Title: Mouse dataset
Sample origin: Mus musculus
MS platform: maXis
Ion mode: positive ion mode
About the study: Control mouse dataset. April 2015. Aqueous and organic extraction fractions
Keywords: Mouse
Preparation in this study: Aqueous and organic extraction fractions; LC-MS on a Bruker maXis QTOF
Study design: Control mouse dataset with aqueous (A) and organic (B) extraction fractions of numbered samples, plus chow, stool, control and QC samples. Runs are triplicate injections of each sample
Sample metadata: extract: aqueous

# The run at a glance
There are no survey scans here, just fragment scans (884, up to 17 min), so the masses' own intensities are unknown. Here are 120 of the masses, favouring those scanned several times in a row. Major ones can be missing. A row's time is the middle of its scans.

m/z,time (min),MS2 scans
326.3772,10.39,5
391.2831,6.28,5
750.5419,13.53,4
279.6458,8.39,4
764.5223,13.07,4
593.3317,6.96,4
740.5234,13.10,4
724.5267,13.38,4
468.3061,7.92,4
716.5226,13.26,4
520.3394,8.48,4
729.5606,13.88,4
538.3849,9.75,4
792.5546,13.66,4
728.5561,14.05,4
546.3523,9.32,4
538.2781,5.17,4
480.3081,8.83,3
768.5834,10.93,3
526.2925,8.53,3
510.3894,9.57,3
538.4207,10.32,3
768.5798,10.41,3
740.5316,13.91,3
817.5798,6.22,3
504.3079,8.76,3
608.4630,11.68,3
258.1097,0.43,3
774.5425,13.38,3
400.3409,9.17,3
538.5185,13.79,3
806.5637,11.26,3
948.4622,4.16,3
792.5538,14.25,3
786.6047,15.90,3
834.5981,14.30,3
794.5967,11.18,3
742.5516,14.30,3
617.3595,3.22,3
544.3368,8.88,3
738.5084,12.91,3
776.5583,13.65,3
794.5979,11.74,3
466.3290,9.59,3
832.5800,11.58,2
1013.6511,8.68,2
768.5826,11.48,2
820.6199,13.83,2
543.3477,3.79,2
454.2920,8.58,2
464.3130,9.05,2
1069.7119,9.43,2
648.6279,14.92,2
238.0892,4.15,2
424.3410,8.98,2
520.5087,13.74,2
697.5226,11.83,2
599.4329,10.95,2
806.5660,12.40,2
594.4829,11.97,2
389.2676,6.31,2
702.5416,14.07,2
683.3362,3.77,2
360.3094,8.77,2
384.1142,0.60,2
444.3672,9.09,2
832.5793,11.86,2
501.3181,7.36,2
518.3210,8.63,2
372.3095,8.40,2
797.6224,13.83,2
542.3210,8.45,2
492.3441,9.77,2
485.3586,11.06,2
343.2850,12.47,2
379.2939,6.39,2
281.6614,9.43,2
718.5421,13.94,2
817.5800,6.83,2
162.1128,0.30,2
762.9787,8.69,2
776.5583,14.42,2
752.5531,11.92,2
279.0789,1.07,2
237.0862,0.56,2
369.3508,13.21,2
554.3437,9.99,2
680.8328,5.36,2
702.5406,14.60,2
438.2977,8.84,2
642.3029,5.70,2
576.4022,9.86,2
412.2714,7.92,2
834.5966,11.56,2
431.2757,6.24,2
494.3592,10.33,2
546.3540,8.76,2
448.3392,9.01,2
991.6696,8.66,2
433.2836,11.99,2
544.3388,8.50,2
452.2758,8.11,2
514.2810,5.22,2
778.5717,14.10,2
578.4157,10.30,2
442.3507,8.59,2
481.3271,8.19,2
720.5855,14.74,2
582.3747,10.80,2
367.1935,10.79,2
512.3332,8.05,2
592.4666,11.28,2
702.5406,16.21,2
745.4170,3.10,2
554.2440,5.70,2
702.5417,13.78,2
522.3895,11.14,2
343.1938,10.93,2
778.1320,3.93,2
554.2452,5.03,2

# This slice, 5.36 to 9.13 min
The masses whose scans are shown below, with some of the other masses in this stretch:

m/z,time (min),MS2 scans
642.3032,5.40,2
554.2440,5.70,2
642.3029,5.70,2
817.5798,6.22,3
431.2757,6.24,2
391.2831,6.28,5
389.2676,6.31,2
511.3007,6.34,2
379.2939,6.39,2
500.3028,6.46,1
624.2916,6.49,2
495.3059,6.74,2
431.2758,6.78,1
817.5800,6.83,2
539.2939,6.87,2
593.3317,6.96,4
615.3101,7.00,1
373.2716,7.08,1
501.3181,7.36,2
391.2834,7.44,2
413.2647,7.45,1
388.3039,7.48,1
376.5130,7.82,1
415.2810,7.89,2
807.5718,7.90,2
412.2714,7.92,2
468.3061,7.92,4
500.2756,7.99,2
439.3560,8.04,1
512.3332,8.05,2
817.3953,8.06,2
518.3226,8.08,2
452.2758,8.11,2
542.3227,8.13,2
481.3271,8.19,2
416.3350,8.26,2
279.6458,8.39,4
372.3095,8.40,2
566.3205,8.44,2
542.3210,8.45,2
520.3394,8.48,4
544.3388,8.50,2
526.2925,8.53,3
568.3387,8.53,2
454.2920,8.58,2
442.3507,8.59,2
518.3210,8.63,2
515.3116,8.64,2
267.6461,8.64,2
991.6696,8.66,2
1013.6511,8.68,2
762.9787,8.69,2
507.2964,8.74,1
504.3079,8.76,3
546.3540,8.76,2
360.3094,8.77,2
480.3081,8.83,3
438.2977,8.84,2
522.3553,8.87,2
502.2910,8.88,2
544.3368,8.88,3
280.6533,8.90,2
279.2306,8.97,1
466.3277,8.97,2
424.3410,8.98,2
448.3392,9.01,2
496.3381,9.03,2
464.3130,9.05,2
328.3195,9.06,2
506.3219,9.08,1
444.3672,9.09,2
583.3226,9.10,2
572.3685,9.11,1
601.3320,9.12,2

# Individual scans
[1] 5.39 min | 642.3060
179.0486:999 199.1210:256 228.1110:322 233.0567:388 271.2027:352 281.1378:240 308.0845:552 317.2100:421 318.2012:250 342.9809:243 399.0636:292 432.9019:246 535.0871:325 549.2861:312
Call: Best ion formula, uncertain: C30H48N3O10S+. (p = 0.61).
Structure candidates for C30H47N3O10S [M+H]+, most likely first:
  prostaglandin J2-S-(S)-glutathione, CCCCCC(O)C=CC1C(=O)CC(SCC(NC(=O)CCC(N)C(=O)O)C(=O)NCC(=O)O)C1CC=CCCCC(=O)O 0.23
  prostaglandin A2-S-(R)-glutathione, CCCCCC(O)C=CC1C(SCC(NC(=O)CCC(N)C(=O)O)C(=O)NCC(=O)O)CC(=O)C1CC=CCCCC(=O)O 0.18
  lipoxin C4, CCCCCC(O)C=CC=CC=CC=CC(SCC(NC(=O)CCC(N)C(=O)O)C(=O)NCC(=O)O)C(O)CCCC(=O)O 0.08
  not listed 0.51

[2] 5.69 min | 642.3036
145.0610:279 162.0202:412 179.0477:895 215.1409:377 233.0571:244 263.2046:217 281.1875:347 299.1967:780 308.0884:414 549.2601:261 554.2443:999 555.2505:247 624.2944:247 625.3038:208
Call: Ion C30H48N3O10S+, likely [M+H]+ of C30H47N3O10S; structure open. (p = 0.78). Class: Carboxylic acids and derivatives.
Structure candidates for C30H47N3O10S [M+H]+, most likely first:
  lipoxin C4, CCCCCC(O)C=CC=CC=CC=CC(SCC(NC(=O)CCC(N)C(=O)O)C(=O)NCC(=O)O)C(O)CCCC(=O)O 0.23
  not listed 0.77

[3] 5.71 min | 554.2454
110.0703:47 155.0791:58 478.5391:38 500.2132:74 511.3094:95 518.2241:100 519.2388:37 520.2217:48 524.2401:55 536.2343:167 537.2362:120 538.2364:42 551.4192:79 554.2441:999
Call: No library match. Ranked ion formulas (unconfirmed): C27H34FN7O3P+, score 0.83. Top candidate: [M+H]+ of C27H33FN7O3P. Precursor loses H2O to 536.2343, 2 H2O to 518.2241, 3 H2O to 500.2132. Fragments with one fitting formula: 110.0703 C5H8N3+.

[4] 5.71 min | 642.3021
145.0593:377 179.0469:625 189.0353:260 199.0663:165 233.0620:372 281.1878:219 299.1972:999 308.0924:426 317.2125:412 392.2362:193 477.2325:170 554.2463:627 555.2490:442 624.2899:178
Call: Ion C30H48N3O10S+, likely [M+H]+ of C30H47N3O10S; structure open. This scan alone may not settle the call. (p = 0.73).
Structure candidates for C30H47N3O10S [M+H]+, most likely first:
  lipoxin C4, CCCCCC(O)C=CC=CC=CC=CC(SCC(NC(=O)CCC(N)C(=O)O)C(=O)NCC(=O)O)C(O)CCCC(=O)O 0.17
  not listed 0.83

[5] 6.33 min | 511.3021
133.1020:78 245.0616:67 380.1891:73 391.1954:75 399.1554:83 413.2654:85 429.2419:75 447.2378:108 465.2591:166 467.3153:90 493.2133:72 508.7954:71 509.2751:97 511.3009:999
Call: Best ion formula, uncertain: C29H44NaO6+. This scan alone may not settle the call.

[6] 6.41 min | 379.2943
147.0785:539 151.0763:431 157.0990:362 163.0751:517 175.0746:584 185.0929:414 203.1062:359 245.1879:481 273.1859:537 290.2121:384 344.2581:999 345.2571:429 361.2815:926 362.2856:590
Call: Best ion formula, uncertain: C22H39N2O3+. This scan alone may not settle the call. (p = 0.77)

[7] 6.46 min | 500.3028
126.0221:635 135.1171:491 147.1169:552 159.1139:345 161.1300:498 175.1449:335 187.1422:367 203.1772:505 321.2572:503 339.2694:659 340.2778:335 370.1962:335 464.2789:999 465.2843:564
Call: Composition C26H46NO6S+; not identified further. (p = 1.00). Class: Steroids and steroid derivatives.
Structure candidates for C26H45NO6S [M+H]+, most likely first:
  Taurodeoxycholic acid, CC(CCC(=O)NCCS(=O)(=O)O)C1CCC2C3CCC4CC(O)CCC4(C)C3CC(O)C12C 0.13
  CC(CCC(=O)NCCS(=O)(=O)O)C1CCC2C1C(C)CC1C2C(O)CC2CC(O)CCC21C 0.03
  Taurochenodeoxycholic acid, CC(CCC(=O)NCCS(=O)(=O)O)C1CCC2C3C(O)CC4CC(O)CCC4(C)C3CCC12C 0.03
  not listed 0.81

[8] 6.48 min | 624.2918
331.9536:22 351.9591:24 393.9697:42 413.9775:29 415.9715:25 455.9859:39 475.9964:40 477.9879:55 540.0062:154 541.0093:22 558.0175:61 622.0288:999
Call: Best ion formula, uncertain: C28H47N3NaO9S+. This ion alone may not settle the call. Much of the strong signal is not assigned to this ion.

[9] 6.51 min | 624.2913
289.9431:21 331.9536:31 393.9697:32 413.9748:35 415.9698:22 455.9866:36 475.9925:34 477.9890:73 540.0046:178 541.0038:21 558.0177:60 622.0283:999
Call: Composition C28H47N3NaO9S+; not identified further. This ion alone may not settle the call. Much of the strong signal is not assigned to this ion.

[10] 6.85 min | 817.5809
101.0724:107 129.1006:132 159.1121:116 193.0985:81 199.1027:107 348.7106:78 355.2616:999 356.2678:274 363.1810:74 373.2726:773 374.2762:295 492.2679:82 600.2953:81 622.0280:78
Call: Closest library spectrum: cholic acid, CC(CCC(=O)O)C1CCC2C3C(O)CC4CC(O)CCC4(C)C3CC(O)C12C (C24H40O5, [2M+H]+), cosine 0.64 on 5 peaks; too weak to name it. Formula: undetermined.

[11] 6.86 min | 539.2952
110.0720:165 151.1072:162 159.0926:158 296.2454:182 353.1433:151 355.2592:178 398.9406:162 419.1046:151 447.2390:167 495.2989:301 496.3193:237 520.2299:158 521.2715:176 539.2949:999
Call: Best ion formula, uncertain: C30H44NaO7+. This scan alone may not settle the call. Much of the strong signal is not assigned to this ion.

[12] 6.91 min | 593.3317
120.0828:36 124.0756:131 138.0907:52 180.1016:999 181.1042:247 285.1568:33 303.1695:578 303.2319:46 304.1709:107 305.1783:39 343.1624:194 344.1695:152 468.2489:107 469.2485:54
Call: [M+H]+ of C33H44N4O6; best candidate, uncertain: Urobilinogen, CCC1=C(C)C(Cc2[nH]c(Cc3[nH]c(CC4NC(=O)C(C)=C4CC)c(C)c3CCC(=O)O)c(CCC(=O)O)c2C)NC1=O. (p = 0.62). Class: Tetrapyrroles and derivatives.
Structure candidates for C33H44N4O6 [M+H]+, most likely first:
  Urobilinogen, CCC1=C(C)C(Cc2[nH]c(Cc3[nH]c(CC4NC(=O)C(C)=C4CC)c(C)c3CCC(=O)O)c(CCC(=O)O)c2C)NC1=O 0.62
  CCC1=C(C)C(Cc2[nH]c(Cc3[nH]c(CC4NC(=O)C(CC)=C4C)c(C)c3CCC(=O)O)c(CCC(=O)O)c2C)NC1=O 0.06
  not listed 0.32

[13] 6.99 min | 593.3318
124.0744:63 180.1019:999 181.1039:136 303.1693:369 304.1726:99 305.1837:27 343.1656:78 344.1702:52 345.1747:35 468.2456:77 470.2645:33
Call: [M+H]+ of C33H44N4O6; best candidate, uncertain: Urobilinogen, CCC1=C(C)C(Cc2[nH]c(Cc3[nH]c(CC4NC(=O)C(C)=C4CC)c(C)c3CCC(=O)O)c(CCC(=O)O)c2C)NC1=O. (p = 0.65). Class: Tetrapyrroles and derivatives.
Structure candidates for C33H44N4O6 [M+H]+, most likely first:
  Urobilinogen, CCC1=C(C)C(Cc2[nH]c(Cc3[nH]c(CC4NC(=O)C(C)=C4CC)c(C)c3CCC(=O)O)c(CCC(=O)O)c2C)NC1=O 0.65
  CCC1=C(C)C(Cc2[nH]c(Cc3[nH]c(CC4NC(=O)C(CC)=C4C)c(C)c3CCC(=O)O)c(CCC(=O)O)c2C)NC1=O 0.06
  not listed 0.29

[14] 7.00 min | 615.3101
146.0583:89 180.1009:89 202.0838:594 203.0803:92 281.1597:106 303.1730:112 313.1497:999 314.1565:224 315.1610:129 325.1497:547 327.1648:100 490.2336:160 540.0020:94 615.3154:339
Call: Elutes with scan 12, and the two masses fit one molecule, C33H44N4O6, as [M+H]+ there and [M+Na]+ here. [M+Na]+ of C33H44N4O6; best candidate, uncertain: Urobilinogen, CCC1=C(C)C(Cc2[nH]c(Cc3[nH]c(CC4NC(=O)C(C)=C4CC)c(C)c3CCC(=O)O)c(CCC(=O)O)c2C)NC1=O. (p = 0.66). Class: Tetrapyrroles and derivatives. This scan alone may not settle the call.
Structure candidates for C33H44N4O6 [M+Na]+, most likely first:
  Urobilinogen, CCC1=C(C)C(Cc2[nH]c(Cc3[nH]c(CC4NC(=O)C(C)=C4CC)c(C)c3CCC(=O)O)c(CCC(=O)O)c2C)NC1=O 0.66
  CCC1=C(C)C(Cc2[nH]c(Cc3[nH]c(CC4NC(=O)C(CC)=C4C)c(C)c3CCC(=O)O)c(CCC(=O)O)c2C)NC1=O 0.06
  not listed 0.28

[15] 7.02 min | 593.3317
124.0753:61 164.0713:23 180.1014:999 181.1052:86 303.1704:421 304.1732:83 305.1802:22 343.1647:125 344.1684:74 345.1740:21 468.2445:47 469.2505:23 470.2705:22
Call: [M+H]+ of C33H44N4O6; best candidate, uncertain: Urobilinogen, CCC1=C(C)C(Cc2[nH]c(Cc3[nH]c(CC4NC(=O)C(C)=C4CC)c(C)c3CCC(=O)O)c(CCC(=O)O)c2C)NC1=O. (p = 0.65). Class: Tetrapyrroles and derivatives.
Structure candidates for C33H44N4O6 [M+H]+, most likely first:
  Urobilinogen, CCC1=C(C)C(Cc2[nH]c(Cc3[nH]c(CC4NC(=O)C(C)=C4CC)c(C)c3CCC(=O)O)c(CCC(=O)O)c2C)NC1=O 0.65
  CCC1=C(C)C(Cc2[nH]c(Cc3[nH]c(CC4NC(=O)C(CC)=C4C)c(C)c3CCC(=O)O)c(CCC(=O)O)c2C)NC1=O 0.06
  not listed 0.29

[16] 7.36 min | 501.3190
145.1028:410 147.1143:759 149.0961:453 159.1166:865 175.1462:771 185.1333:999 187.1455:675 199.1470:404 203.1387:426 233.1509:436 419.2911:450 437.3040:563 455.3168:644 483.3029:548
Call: Composition C30H45O6+; not identified further.

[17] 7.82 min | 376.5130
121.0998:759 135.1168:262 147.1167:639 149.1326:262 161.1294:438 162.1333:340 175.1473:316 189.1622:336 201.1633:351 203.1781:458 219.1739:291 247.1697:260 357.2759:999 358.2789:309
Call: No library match. Formula: undetermined. Fragments with one fitting formula: 149.1326 C11H17+, 147.1167 C11H15+, 135.1168 C10H15+.

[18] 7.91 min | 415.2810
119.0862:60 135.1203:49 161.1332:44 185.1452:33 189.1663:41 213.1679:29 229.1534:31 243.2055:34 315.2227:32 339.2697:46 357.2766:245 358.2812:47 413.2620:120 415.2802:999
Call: [M+Na]+ of C24H40O4; a weak lead is ChenoDeoxyCholic acid, CC(CCC(=O)O)C1CCC2C3C(O)CC4CC(O)CCC4(C)C3CCC12C or something close to it.

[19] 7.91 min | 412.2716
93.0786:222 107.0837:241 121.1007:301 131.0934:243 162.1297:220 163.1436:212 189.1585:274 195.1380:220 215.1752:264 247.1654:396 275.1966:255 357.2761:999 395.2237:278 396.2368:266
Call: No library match. Formula: undetermined. Fragments with one fitting formula: 121.1007 C9H13+.

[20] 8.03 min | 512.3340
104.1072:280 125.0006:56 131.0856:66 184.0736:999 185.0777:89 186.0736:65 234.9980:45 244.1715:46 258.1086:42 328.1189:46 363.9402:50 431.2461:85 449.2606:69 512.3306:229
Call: A weak lead: LPC 16:0;O, C24H50NO8P, [M+H]+. (p = 0.84)

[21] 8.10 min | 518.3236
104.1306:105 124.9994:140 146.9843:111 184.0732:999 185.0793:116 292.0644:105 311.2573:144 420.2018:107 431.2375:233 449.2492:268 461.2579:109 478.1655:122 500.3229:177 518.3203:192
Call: A weak lead: LPC 18:3, C26H48NO7P, [M+H]+.

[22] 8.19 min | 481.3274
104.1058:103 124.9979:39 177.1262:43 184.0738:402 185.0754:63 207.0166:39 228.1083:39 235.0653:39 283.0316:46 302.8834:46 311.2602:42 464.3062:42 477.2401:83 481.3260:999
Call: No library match. Formula: undetermined. Fragments with one fitting formula: 104.1058 C5H14NO+.

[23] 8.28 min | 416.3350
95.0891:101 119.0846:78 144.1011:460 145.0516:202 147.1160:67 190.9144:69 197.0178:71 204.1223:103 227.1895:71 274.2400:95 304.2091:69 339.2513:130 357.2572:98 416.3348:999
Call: A weak lead: CAR 16:0;O, C23H45NO5, [M+H]+.

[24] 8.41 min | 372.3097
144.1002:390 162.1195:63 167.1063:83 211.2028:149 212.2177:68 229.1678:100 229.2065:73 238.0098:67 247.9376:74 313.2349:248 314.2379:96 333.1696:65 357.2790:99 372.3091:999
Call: Best ion formula, uncertain: C21H42NO4+.

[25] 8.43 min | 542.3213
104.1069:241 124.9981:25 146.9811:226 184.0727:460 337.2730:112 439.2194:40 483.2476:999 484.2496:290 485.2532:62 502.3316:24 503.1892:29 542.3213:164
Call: Ion C26H50NNaO7P+, likely [M+Na]+ of C26H50NO7P; structure open. (p = 0.97) Class: Glycerophospholipids.

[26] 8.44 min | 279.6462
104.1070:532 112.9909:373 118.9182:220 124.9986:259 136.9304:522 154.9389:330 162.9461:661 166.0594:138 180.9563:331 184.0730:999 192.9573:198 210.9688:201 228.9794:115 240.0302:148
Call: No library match. Formula: undetermined.

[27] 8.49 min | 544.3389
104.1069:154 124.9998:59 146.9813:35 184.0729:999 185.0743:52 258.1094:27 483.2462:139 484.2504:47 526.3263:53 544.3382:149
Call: Likely the lipid LPC 20:4 (C28H50NO7P, [M+H]+). (p = 0.89)

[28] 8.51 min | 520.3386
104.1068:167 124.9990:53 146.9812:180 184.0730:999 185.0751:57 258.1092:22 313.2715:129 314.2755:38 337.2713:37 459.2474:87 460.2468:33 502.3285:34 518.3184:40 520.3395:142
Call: Comes out with scan 25, and together they fit one molecule, C26H50NO7P, as [M+Na]+ there and [M+H]+ here. A weak lead: LPC 18:2, C26H50NO7P, [M+H]+. (p = 0.54)

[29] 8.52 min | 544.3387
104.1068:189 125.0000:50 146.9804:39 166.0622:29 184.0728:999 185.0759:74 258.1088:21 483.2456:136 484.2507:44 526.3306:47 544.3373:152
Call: Likely the lipid LPC 20:4 (C28H50NO7P, [M+H]+). (p = 0.88)

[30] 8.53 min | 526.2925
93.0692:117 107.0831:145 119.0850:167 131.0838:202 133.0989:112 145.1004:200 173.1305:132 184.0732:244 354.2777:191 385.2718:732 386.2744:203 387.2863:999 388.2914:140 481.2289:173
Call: Best ion formula, uncertain: C27H45NO7P+. (p = 0.89) Class: Glycerophospholipids.

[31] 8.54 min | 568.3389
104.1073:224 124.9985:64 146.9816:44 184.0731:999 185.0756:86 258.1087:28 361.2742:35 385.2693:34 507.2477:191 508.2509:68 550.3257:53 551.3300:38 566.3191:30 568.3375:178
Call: Likely the lipid LPC 22:6 (C30H50NO7P, [M+H]+). (p = 0.78)

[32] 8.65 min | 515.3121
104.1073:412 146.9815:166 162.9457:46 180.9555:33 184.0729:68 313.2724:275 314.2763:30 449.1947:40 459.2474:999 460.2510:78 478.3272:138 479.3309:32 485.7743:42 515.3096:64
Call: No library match. Formula: undetermined. Precursor loses C4H8 to 459.2474. Fragments with one fitting formula: 104.1073 C5H14NO+.

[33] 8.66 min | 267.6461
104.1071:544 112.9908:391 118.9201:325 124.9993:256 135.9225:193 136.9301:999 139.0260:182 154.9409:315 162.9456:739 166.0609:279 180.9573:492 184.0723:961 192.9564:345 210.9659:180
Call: Reads as inorganic or metal-containing ion. This scan alone may not settle the call. (p = 0.76)

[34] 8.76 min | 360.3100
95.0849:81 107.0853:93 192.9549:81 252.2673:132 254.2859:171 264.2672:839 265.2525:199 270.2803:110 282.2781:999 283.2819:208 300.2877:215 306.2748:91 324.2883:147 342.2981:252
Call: A weak lead: Cer 20:0;O3, C20H41NO4, [M+H]+. (p = 0.65)

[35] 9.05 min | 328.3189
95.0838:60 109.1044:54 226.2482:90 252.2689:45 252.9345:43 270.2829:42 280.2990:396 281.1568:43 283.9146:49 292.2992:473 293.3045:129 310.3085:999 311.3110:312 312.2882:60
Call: Ion C20H42NO2+, likely [M+H]+ of C20H41NO2; structure open. (p = 0.81).
Structure candidates for C20H41NO2 [M+H]+, most likely first:
  N,N-Dimethylsphingosine, CCCCCCCCCCCCCC=CC(O)C(CO)N(C)C 0.10
  not listed 0.90

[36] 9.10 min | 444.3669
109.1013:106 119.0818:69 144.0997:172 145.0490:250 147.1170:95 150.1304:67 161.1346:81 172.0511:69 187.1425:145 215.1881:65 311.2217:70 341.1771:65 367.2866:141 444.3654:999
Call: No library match. Formula: undetermined. Fragments with one fitting formula: 147.1170 C11H15+, 109.1013 C8H13+.

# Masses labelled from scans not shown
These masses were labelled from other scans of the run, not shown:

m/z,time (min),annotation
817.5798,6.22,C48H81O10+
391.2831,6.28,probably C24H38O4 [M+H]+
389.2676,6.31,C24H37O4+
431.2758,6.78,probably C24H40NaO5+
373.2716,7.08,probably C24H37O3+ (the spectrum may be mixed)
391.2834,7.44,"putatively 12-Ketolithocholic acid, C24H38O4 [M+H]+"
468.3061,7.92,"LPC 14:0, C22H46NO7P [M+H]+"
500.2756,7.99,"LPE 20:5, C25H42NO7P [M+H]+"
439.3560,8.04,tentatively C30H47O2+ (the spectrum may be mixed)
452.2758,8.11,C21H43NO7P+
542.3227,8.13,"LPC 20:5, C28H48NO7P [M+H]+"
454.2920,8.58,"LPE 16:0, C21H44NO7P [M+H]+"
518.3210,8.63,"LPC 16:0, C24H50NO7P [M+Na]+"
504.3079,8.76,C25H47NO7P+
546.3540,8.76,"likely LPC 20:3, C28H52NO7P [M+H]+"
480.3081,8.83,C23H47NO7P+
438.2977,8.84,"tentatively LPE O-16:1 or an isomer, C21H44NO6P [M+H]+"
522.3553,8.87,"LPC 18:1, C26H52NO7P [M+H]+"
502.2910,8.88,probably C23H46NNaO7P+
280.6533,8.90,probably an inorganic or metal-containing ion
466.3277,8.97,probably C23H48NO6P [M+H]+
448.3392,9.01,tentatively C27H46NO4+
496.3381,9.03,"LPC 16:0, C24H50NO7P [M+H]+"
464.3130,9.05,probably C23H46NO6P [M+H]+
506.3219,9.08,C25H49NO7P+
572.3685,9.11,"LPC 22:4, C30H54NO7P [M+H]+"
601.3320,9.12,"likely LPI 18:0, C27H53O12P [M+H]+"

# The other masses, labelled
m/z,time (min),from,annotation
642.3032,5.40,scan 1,tentatively C30H48N3O10S+
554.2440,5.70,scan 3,unlabelled
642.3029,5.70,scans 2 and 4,probably C30H47N3O10S [M+H]+
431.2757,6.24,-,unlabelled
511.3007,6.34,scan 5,tentatively C29H44NaO6+
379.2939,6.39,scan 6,tentatively C22H39N2O3+
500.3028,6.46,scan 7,C26H46NO6S+
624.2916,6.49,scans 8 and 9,tentatively C28H47N3NaO9S+ (the spectrum may be mixed)
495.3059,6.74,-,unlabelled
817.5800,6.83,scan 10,unlabelled
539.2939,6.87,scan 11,tentatively C30H44NaO7+ (the spectrum may be mixed)
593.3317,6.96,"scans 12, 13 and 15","tentatively Urobilinogen, C33H44N4O6 [M+H]+"
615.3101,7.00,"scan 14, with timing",probably [M+Na]+ of the molecule that gives 593.3317 (tentatively Urobilinogen)
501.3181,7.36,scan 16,probably C30H45O6+
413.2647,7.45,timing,probably [M+Na]+ of the molecule that gives 391.2834 (putatively 12-Ketolithocholic acid)
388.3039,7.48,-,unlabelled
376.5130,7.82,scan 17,unlabelled
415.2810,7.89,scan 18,"tentatively ChenoDeoxyCholic acid or an isomer, C24H40O4 [M+Na]+"
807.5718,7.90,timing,probably [2M+Na]+ of the molecule that gives 415.2810 (tentatively ChenoDeoxyCholic acid or an isomer)
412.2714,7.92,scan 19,unlabelled
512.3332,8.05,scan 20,"tentatively LPC 16:0;O, C24H50NO8P [M+H]+"
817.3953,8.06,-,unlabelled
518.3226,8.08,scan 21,"tentatively LPC 18:3, C26H48NO7P [M+H]+"
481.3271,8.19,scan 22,unlabelled
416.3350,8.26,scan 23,"tentatively CAR 16:0;O, C23H45NO5 [M+H]+"
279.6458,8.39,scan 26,unlabelled
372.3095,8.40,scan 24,tentatively C21H42NO4+
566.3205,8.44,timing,probably [M+Na]+ of the molecule that gives 544.3388 (likely LPC 20:4)
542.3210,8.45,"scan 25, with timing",probably [M+Na]+ of the molecule that gives 520.3394 (tentatively LPC 18:2)
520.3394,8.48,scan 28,"tentatively LPC 18:2, C26H50NO7P [M+H]+"
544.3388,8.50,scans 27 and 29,"likely LPC 20:4, C28H50NO7P [M+H]+"
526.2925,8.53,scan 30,tentatively C27H45NO7P+
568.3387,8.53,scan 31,"likely LPC 22:6, C30H50NO7P [M+H]+"
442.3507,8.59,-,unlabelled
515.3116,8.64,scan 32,unlabelled
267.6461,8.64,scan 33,probably an inorganic or metal-containing ion
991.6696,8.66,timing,probably [2M+H]+ of the molecule that gives 518.3210 (LPC 16:0)
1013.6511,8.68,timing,probably [2M+Na]+ of the molecule that gives 518.3210 (LPC 16:0)
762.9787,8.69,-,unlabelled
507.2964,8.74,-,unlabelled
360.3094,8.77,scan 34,"tentatively Cer 20:0;O3, C20H41NO4 [M+H]+"
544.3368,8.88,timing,probably [M+Na]+ of the molecule that gives 522.3553 (LPC 18:1)
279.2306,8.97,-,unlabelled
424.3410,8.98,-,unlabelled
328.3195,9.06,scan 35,probably C20H41NO2 [M+H]+
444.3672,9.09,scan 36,unlabelled
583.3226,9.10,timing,probably [M+H-H2O]+ of the molecule that gives 601.3320 (likely LPI 18:0)

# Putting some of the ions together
- At 6.96 min, 2 masses probably come from one molecule, tentatively Urobilinogen (C33H44N4O6): 593.3317 [M+H]+ and 615.3101 [M+Na]+.
- At 7.44 min, 2 masses probably come from one molecule, putatively 12-Ketolithocholic acid (C24H38O4): 391.2834 [M+H]+ and 413.2647 [M+Na]+.
- At 7.89 min, 2 masses probably come from one molecule, tentatively ChenoDeoxyCholic acid or an isomer (C24H40O4): 415.2810 [M+Na]+ and 807.5718 [2M+Na]+.
- At 8.48 min, 2 masses probably come from one molecule, tentatively LPC 18:2 (C26H50NO7P): 520.3394 [M+H]+ and 542.3210 [M+Na]+.
- At 8.50 min, 2 masses probably come from one molecule, likely LPC 20:4 (C28H50NO7P): 544.3388 [M+H]+ and 566.3205 [M+Na]+.
- At 8.63 min, 3 masses probably come from one molecule, LPC 16:0 (C24H50NO7P): 518.3210 [M+Na]+, 991.6696 [2M+H]+ and 1013.6511 [2M+Na]+.
- At 8.87 min, 2 masses probably come from one molecule, LPC 18:1 (C26H52NO7P): 522.3553 [M+H]+ and 544.3368 [M+Na]+.
- At 9.12 min, 2 masses probably come from one molecule, likely LPI 18:0 (C27H53O12P): 601.3320 [M+H]+ and 583.3226 [M+H-H2O]+.